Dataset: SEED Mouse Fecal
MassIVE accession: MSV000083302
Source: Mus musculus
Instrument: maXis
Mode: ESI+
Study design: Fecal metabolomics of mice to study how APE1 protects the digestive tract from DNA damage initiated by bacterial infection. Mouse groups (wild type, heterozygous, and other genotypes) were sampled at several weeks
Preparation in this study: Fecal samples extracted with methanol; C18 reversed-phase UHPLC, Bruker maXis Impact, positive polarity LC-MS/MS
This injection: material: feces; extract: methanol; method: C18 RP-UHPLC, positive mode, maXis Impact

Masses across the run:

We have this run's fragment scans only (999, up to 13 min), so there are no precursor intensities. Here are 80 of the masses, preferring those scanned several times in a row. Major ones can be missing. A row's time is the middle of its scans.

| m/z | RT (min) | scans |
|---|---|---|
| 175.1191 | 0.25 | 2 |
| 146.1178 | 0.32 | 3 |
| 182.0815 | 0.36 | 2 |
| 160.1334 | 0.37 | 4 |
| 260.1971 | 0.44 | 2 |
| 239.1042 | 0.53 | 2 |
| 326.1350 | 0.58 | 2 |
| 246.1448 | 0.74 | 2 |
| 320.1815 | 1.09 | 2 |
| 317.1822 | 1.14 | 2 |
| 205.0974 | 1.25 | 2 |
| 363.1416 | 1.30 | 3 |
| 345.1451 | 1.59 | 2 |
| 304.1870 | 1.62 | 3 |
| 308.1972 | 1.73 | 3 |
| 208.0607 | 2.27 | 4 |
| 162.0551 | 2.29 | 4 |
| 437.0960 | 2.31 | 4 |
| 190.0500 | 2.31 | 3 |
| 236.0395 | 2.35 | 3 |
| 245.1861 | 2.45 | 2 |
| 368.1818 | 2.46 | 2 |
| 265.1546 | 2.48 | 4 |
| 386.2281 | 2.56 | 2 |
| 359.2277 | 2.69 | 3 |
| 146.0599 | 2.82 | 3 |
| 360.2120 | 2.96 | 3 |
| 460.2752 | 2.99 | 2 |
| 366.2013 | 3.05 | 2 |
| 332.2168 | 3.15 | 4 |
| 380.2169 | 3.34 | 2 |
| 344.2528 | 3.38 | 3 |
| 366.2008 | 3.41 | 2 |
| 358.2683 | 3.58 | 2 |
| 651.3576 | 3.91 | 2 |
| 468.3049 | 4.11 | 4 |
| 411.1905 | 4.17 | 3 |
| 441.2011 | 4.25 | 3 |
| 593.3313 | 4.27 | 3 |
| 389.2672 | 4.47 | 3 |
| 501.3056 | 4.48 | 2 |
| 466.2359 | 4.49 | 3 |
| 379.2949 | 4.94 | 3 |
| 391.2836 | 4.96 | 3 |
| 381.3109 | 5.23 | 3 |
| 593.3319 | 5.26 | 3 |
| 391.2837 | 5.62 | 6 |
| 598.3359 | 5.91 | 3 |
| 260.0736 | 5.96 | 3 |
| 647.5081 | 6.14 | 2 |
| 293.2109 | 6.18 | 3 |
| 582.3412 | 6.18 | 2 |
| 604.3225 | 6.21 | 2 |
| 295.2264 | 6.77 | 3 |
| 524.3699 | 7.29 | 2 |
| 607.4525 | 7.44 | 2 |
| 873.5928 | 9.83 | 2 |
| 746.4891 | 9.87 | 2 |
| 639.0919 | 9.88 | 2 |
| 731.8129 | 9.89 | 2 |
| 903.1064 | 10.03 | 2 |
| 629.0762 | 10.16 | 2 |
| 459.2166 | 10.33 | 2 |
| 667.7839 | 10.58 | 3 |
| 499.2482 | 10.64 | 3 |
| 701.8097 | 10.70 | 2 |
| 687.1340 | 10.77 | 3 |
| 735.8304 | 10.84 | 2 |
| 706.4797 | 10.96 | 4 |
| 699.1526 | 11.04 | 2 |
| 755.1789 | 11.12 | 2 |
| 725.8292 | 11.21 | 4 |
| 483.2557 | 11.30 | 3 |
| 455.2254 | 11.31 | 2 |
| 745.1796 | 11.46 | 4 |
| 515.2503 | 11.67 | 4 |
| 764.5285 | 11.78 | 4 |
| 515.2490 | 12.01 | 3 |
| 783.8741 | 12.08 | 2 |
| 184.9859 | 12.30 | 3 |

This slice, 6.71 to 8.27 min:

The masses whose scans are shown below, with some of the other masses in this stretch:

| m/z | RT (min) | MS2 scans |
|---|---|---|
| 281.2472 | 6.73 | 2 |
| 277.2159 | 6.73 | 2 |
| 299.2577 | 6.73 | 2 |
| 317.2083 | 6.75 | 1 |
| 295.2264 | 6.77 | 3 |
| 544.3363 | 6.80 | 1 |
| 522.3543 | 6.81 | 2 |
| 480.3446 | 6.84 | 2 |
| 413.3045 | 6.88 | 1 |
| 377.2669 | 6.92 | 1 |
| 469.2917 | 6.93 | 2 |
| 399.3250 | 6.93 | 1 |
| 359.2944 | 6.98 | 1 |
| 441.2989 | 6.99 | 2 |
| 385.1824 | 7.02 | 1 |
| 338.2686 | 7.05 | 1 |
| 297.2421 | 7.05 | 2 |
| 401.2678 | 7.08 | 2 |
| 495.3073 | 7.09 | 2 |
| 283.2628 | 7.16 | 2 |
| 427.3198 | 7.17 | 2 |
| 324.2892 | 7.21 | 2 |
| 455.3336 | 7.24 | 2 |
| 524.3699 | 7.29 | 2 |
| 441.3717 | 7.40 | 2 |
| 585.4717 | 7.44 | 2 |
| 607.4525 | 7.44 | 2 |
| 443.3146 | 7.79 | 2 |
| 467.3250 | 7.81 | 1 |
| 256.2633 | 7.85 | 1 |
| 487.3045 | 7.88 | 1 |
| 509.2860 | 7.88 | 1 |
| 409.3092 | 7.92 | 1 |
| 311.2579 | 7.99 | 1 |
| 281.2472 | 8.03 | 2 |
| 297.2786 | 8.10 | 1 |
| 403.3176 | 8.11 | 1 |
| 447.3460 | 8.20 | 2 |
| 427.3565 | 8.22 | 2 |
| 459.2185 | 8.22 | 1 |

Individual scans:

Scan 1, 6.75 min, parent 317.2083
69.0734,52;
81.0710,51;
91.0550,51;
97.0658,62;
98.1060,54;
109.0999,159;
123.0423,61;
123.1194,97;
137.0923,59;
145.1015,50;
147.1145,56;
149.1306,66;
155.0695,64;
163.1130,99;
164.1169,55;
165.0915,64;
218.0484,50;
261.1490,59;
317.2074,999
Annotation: Composition C18H30NaO3+; not identified further. This ion alone may not settle the call.

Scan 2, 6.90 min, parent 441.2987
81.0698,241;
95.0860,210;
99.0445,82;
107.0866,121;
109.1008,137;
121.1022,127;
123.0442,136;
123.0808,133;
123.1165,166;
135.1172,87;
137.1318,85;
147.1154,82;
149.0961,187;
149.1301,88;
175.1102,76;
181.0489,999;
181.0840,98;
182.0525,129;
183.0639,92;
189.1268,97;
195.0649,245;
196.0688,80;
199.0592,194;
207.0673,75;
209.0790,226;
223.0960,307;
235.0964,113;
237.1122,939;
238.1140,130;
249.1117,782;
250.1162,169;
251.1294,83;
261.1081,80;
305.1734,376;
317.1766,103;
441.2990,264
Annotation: C28H41O4+; most likely C28H40O4 as [M+H]+. No structure assigned.
Ranked candidates for C28H40O4 [M+H]+:
CC(=O)C1=C(O)C2(CC=C(C)C)CC(CC=C(C)C)C(C)(C)C(CC=C(C)C)(C1=O)C2=O (0.06)
CC(C)=CCCC(C)=CCC1(CC=C(C)C)C(=O)C(CC=C(C)C)=C(O)C(C(=O)O)=C1C (0.03)
CC(C)=CCC(=O)C1=C(O)C2(C)CC(CC=C(C)C)C(C)(C)C(CC=C(C)C)(C1=O)C2=O (0.03)
none of these (0.88)
Peak formulas, by exact mass:
441.2990 precursor
305.1734 C18H25O4+
249.1117 C14H17O4+
237.1122 C13H17O4+
235.0964 C13H15O4+
223.0960 C12H15O4+
195.0649 C10H11O4+
189.1268 C13H17O+
181.0489 C9H9O4+
149.0961 C10H13O+
137.1318 C10H17+
135.1172 C10H15+
123.1165 C9H15+
123.0808 C8H11O+
123.0442 C7H7O2+
109.1008 C8H13+
99.0445 C5H7O2+
95.0860 C7H11+
81.0698 C6H9+

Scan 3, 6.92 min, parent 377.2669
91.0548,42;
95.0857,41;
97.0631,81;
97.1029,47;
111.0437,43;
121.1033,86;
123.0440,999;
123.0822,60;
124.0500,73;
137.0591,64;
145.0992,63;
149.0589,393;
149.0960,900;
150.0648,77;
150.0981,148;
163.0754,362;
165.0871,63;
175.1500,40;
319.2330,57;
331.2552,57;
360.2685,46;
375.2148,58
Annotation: C23H37O4+; most likely C23H36O4 as [M+H]+. No structure assigned.
Peak formulas, by exact mass:
163.0754 C10H11O2+
149.0960 C10H13O+
149.0589 C9H9O2+
137.0591 C8H9O2+
123.0440 C7H7O2+
111.0437 C6H7O2+
95.0857 C7H11+
91.0548 C7H7+

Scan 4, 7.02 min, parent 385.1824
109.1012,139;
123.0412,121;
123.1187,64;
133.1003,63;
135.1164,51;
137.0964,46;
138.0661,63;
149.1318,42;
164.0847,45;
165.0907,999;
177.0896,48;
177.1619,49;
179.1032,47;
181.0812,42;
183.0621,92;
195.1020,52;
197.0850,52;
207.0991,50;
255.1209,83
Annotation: By mass alone: 138.0661 C6H8N3O+, 135.1164 C10H15+, 109.1012 C8H13+. Formula candidates: C15H25N6O6+ 0.10. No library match.

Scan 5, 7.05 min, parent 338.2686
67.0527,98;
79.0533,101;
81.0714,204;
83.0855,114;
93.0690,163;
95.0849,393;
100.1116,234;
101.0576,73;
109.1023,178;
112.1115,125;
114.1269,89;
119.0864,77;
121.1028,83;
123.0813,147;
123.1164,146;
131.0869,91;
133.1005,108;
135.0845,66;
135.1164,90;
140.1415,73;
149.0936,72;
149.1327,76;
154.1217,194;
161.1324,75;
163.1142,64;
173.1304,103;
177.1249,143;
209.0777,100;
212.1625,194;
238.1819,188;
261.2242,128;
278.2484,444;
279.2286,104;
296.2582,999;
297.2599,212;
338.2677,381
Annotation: Best ion formula, uncertain: C20H36NO3+. This ion alone may not settle the call.
Peak formulas, by exact mass:
338.2677 precursor
296.2582 C18H34NO2+ (C2H2O lost)
278.2484 C18H32NO+ (C2H4O2 lost)
161.1324 C12H17+
154.1217 C9H16NO+
149.1327 C11H17+
135.1164 C10H15+
133.1005 C10H13+
123.1164 C9H15+
123.0813 C8H11O+
119.0864 C9H11+
114.1269 C7H16N+
112.1115 C7H14N+
100.1116 C6H14N+
95.0849 C7H11+
93.0690 C7H9+
83.0855 C6H11+
79.0533 C6H7+

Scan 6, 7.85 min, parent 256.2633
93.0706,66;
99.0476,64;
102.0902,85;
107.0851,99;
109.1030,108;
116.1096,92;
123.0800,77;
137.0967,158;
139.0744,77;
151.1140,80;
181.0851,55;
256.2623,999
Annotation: Best ion formula, uncertain: C16H34NO+.

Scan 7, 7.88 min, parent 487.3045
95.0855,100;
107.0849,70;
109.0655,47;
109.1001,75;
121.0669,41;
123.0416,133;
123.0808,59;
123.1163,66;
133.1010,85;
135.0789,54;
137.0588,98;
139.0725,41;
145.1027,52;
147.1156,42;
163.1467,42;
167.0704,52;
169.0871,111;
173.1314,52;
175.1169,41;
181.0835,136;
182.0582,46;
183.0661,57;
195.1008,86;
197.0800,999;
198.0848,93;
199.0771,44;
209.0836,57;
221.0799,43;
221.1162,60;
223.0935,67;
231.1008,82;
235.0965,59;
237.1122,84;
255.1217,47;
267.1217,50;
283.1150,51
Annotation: Best ion formula, uncertain: C29H43O6+.
Peak formulas, by exact mass:
267.1217 C14H19O5+
255.1217 C13H19O5+
237.1122 C13H17O4+
235.0965 C13H15O4+
231.1008 C14H15O3+
221.1162 C13H17O3+
221.0799 C12H13O4+
197.0800 C10H13O4+
195.1008 C11H15O3+
183.0661 C9H11O4+
173.1314 C13H17+
167.0704 C9H11O3+
137.0588 C8H9O2+
133.1010 C10H13+
123.1163 C9H15+
123.0808 C8H11O+
109.1001 C8H13+
109.0655 C7H9O+
107.0849 C8H11+
95.0855 C7H11+

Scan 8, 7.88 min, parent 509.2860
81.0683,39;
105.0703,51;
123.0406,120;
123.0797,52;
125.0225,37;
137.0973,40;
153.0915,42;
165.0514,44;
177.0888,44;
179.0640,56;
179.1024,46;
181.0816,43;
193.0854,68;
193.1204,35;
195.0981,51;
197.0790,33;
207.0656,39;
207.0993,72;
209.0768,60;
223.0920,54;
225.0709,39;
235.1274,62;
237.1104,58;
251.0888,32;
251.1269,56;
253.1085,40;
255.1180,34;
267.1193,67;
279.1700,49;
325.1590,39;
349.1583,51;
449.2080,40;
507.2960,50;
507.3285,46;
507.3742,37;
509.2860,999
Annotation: Best ion formula, uncertain: C29H42NaO6+. This scan alone may not settle the call.

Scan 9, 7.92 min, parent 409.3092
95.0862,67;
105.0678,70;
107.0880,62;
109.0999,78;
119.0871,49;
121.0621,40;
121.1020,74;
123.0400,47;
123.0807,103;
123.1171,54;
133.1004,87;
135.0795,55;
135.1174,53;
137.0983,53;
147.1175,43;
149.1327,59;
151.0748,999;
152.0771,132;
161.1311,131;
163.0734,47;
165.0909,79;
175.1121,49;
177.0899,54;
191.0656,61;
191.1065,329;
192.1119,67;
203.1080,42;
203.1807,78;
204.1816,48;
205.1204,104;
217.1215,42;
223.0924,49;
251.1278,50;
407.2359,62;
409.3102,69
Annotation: Best ion formula, uncertain: C28H41O2+. Likely class: Prenol lipids.
Peak formulas, by exact mass:
409.3102 precursor
217.1215 C14H17O2+
191.1065 C12H15O2+
175.1121 C12H15O+
165.0909 C10H13O2+
151.0748 C9H11O2+
149.1327 C11H17+
147.1175 C11H15+
135.1174 C10H15+
135.0795 C9H11O+
133.1004 C10H13+
123.1171 C9H15+
123.0807 C8H11O+
121.1020 C9H13+
95.0862 C7H11+

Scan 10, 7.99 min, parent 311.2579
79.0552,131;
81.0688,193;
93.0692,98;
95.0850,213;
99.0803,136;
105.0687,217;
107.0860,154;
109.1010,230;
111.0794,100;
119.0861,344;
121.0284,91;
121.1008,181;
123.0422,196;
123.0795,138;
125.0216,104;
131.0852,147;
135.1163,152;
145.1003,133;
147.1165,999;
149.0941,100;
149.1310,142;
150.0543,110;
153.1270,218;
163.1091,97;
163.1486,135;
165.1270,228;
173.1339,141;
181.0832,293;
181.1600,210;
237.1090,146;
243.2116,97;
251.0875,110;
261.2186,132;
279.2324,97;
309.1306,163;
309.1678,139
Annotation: Tentatively the lipid FA 18:2;O methyl ester (C19H34O3, [M+H]+).
Peak formulas, by exact mass:
279.2324 C18H31O2+ (CH4O lost)
243.2116 C18H27+
165.1270 C11H17O+
163.1486 C12H19+
153.1270 C10H17O+
147.1165 C11H15+
145.1003 C11H13+
135.1163 C10H15+
131.0852 C10H11+
123.0795 C8H11O+
121.1008 C9H13+
119.0861 C9H11+
109.1010 C8H13+
107.0860 C8H11+
99.0803 C6H11O+
95.0850 C7H11+
93.0692 C7H9+
81.0688 C6H9+
79.0552 C6H7+

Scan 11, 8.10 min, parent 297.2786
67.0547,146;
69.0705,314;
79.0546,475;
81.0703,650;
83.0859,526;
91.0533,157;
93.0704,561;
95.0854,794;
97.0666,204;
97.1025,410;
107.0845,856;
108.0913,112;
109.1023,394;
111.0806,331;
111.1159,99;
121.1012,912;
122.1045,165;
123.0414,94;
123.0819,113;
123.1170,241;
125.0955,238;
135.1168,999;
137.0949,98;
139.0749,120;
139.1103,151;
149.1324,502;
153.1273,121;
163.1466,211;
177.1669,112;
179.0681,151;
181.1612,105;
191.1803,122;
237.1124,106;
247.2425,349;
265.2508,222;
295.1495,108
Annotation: C19H37O2+; most likely C19H36O2 as [M+H]+. No structure assigned. Likely class: Fatty Acyls.
Peak formulas, by exact mass:
247.2425 C18H31+
153.1273 C10H17O+
149.1324 C11H17+
135.1168 C10H15+
125.0955 C8H13O+
123.1170 C9H15+
121.1012 C9H13+
111.1159 C8H15+
111.0806 C7H11O+
95.0854 C7H11+
93.0704 C7H9+
91.0533 C7H7+
83.0859 C6H11+
81.0703 C6H9+
79.0546 C6H7+
69.0705 C5H9+
67.0547 C5H7+

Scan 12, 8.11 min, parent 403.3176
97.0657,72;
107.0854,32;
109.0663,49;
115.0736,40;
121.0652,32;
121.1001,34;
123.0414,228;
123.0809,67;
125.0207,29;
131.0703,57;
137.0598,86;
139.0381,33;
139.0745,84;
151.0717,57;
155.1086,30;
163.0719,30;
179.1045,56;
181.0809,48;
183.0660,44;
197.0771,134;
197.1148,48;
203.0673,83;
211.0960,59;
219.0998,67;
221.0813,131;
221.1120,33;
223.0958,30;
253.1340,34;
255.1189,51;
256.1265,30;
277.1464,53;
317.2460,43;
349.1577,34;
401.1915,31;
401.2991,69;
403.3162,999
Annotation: By mass alone: 131.0703 C6H11O3+, 123.0809 C8H11O+, 121.0652 C8H9O+, 107.0854 C8H11+. No confident formula. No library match.

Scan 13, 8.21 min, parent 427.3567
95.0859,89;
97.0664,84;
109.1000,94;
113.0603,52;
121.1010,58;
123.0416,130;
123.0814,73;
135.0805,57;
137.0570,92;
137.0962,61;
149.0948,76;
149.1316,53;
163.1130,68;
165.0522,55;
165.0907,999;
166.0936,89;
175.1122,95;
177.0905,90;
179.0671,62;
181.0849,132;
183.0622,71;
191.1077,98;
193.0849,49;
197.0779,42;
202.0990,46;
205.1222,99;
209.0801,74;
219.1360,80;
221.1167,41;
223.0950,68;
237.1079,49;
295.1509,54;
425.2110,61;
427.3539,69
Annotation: C29H47O2+; most likely C29H46O2 as [M+H]+. No structure assigned. Likely class: Prenol lipids.
Ranked candidates for C29H46O2 [M+H]+:
CC(C)=CCCC(C)=CCCC(C)CCCC1(C)CCc2c(C)c(O)c(C)c(C)c2O1 (0.10)
C=CC(C(C)CCC=C(C)CCCC(C)C)C1(C)CCc2c(C)c(O)c(C)c(C)c2O1 (0.03)
none of these (0.87)
Peak formulas, by exact mass:
427.3539 precursor
205.1222 C13H17O2+
177.0905 C11H13O2+
175.1122 C12H15O+
165.0907 C10H13O2+
149.1316 C11H17+
137.0962 C9H13O+
135.0805 C9H11O+
121.1010 C9H13+
113.0603 C6H9O2+
95.0859 C7H11+

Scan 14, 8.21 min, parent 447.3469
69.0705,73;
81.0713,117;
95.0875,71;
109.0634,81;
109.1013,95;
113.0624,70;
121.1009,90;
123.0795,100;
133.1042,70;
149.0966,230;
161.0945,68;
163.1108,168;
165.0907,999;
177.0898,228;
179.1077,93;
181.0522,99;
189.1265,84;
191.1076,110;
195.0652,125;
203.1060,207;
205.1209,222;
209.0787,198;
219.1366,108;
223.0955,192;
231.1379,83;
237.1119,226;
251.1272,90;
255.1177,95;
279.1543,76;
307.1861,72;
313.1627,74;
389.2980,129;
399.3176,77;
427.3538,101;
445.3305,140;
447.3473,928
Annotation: Best ion formula, uncertain: C28H47O4+. This scan alone may not settle the call.
Peak formulas, by exact mass:
447.3473 precursor
251.1272 C14H19O4+
237.1119 C13H17O4+
231.1379 C15H19O2+
223.0955 C12H15O4+
203.1060 C13H15O2+
195.0652 C10H11O4+
189.1265 C13H17O+
165.0907 C10H13O2+
163.1108 C11H15O+
149.0966 C10H13O+
123.0795 C8H11O+
121.1009 C9H13+
109.1013 C8H13+
69.0705 C5H9+

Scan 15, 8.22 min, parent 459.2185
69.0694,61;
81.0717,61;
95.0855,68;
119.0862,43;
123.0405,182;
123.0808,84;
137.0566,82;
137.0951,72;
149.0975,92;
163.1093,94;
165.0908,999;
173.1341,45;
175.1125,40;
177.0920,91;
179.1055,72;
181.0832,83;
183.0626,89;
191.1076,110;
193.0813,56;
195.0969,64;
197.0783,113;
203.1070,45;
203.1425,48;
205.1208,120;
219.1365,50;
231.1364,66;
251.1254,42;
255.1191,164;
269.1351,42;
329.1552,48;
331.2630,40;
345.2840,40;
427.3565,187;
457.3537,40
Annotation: By mass alone: 123.0808 C8H11O+, 95.0855 C7H11+, 69.0694 C5H9+. No confident formula. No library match.

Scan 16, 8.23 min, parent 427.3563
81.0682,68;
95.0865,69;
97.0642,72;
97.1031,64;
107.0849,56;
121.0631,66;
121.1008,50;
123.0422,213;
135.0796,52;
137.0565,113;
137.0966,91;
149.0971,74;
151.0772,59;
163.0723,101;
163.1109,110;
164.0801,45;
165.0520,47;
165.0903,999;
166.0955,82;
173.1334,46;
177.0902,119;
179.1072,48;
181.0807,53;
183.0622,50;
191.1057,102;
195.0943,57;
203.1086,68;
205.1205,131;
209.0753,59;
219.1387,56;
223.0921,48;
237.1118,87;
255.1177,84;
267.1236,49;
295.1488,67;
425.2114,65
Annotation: C29H47O2+; most likely C29H46O2 as [M+H]+. No structure assigned. Likely class: Prenol lipids.
Ranked candidates for C29H46O2 [M+H]+:
CC(C)=CCCC(C)=CCCC(C)CCCC1(C)CCc2c(C)c(O)c(C)c(C)c2O1 (0.13)
CC(C)=CCCC(C)CCCC(C)=CCCC1(C)CCc2c(C)c(O)c(C)c(C)c2O1 (in silico) (0.04)
none of these (0.83)
Peak formulas, by exact mass:
219.1387 C14H19O2+
191.1057 C12H15O2+
179.1072 C11H15O2+
177.0902 C11H13O2+
165.0903 C10H13O2+
163.1109 C11H15O+
137.0966 C9H13O+
135.0796 C9H11O+
121.1008 C9H13+
107.0849 C8H11+
97.0642 C6H9O+
95.0865 C7H11+

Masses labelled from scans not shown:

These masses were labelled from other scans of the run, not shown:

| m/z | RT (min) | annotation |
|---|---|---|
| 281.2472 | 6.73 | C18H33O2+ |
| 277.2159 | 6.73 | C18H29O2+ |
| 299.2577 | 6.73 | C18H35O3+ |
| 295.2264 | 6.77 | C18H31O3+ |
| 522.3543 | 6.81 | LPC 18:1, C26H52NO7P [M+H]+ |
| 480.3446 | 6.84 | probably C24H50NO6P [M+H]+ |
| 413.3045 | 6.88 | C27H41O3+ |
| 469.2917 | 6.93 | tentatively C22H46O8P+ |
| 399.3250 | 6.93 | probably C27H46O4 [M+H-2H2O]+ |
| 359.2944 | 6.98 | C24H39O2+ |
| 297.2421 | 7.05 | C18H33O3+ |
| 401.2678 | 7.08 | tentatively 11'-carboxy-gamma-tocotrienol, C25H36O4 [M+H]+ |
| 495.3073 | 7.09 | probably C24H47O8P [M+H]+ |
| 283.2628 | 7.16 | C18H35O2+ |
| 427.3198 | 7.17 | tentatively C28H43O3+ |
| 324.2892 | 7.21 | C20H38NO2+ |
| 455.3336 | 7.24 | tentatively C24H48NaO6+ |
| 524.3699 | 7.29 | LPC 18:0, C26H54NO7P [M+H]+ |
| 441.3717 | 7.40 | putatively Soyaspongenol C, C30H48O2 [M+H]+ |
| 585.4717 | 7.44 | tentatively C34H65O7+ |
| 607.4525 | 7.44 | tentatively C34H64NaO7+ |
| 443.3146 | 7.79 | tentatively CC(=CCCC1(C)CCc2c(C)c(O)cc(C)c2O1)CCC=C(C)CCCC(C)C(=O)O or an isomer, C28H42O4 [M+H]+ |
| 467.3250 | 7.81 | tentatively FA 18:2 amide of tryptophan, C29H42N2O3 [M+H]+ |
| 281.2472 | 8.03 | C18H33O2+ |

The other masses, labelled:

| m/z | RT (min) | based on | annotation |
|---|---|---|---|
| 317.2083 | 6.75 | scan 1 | probably C18H30NaO3+ |
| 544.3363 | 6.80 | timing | probably [M+Na]+ of the molecule that gives 522.3543 (LPC 18:1) |
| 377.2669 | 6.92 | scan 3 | probably C23H36O4 [M+H]+ |
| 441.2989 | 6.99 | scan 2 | probably C28H40O4 [M+H]+ |
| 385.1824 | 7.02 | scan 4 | unknown |
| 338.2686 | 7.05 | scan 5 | tentatively C20H36NO3+ |
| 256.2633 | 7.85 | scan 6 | tentatively C16H34NO+ |
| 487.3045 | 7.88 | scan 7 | tentatively C29H43O6+ |
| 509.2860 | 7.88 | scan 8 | tentatively C29H42NaO6+ |
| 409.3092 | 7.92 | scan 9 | tentatively C28H41O2+ |
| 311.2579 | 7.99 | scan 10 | tentatively FA 18:2;O methyl ester, C19H34O3 [M+H]+ |
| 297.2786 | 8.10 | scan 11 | probably C19H36O2 [M+H]+ |
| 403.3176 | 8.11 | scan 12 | unknown |
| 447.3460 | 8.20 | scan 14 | tentatively C28H47O4+ |
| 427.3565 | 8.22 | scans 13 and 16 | probably C29H46O2 [M+H]+ |
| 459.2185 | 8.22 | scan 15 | unknown |

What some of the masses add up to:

- At 6.81 min, 2 masses probably come from one molecule, LPC 18:1 (C26H52NO7P): 522.3543 [M+H]+ and 544.3363 [M+Na]+.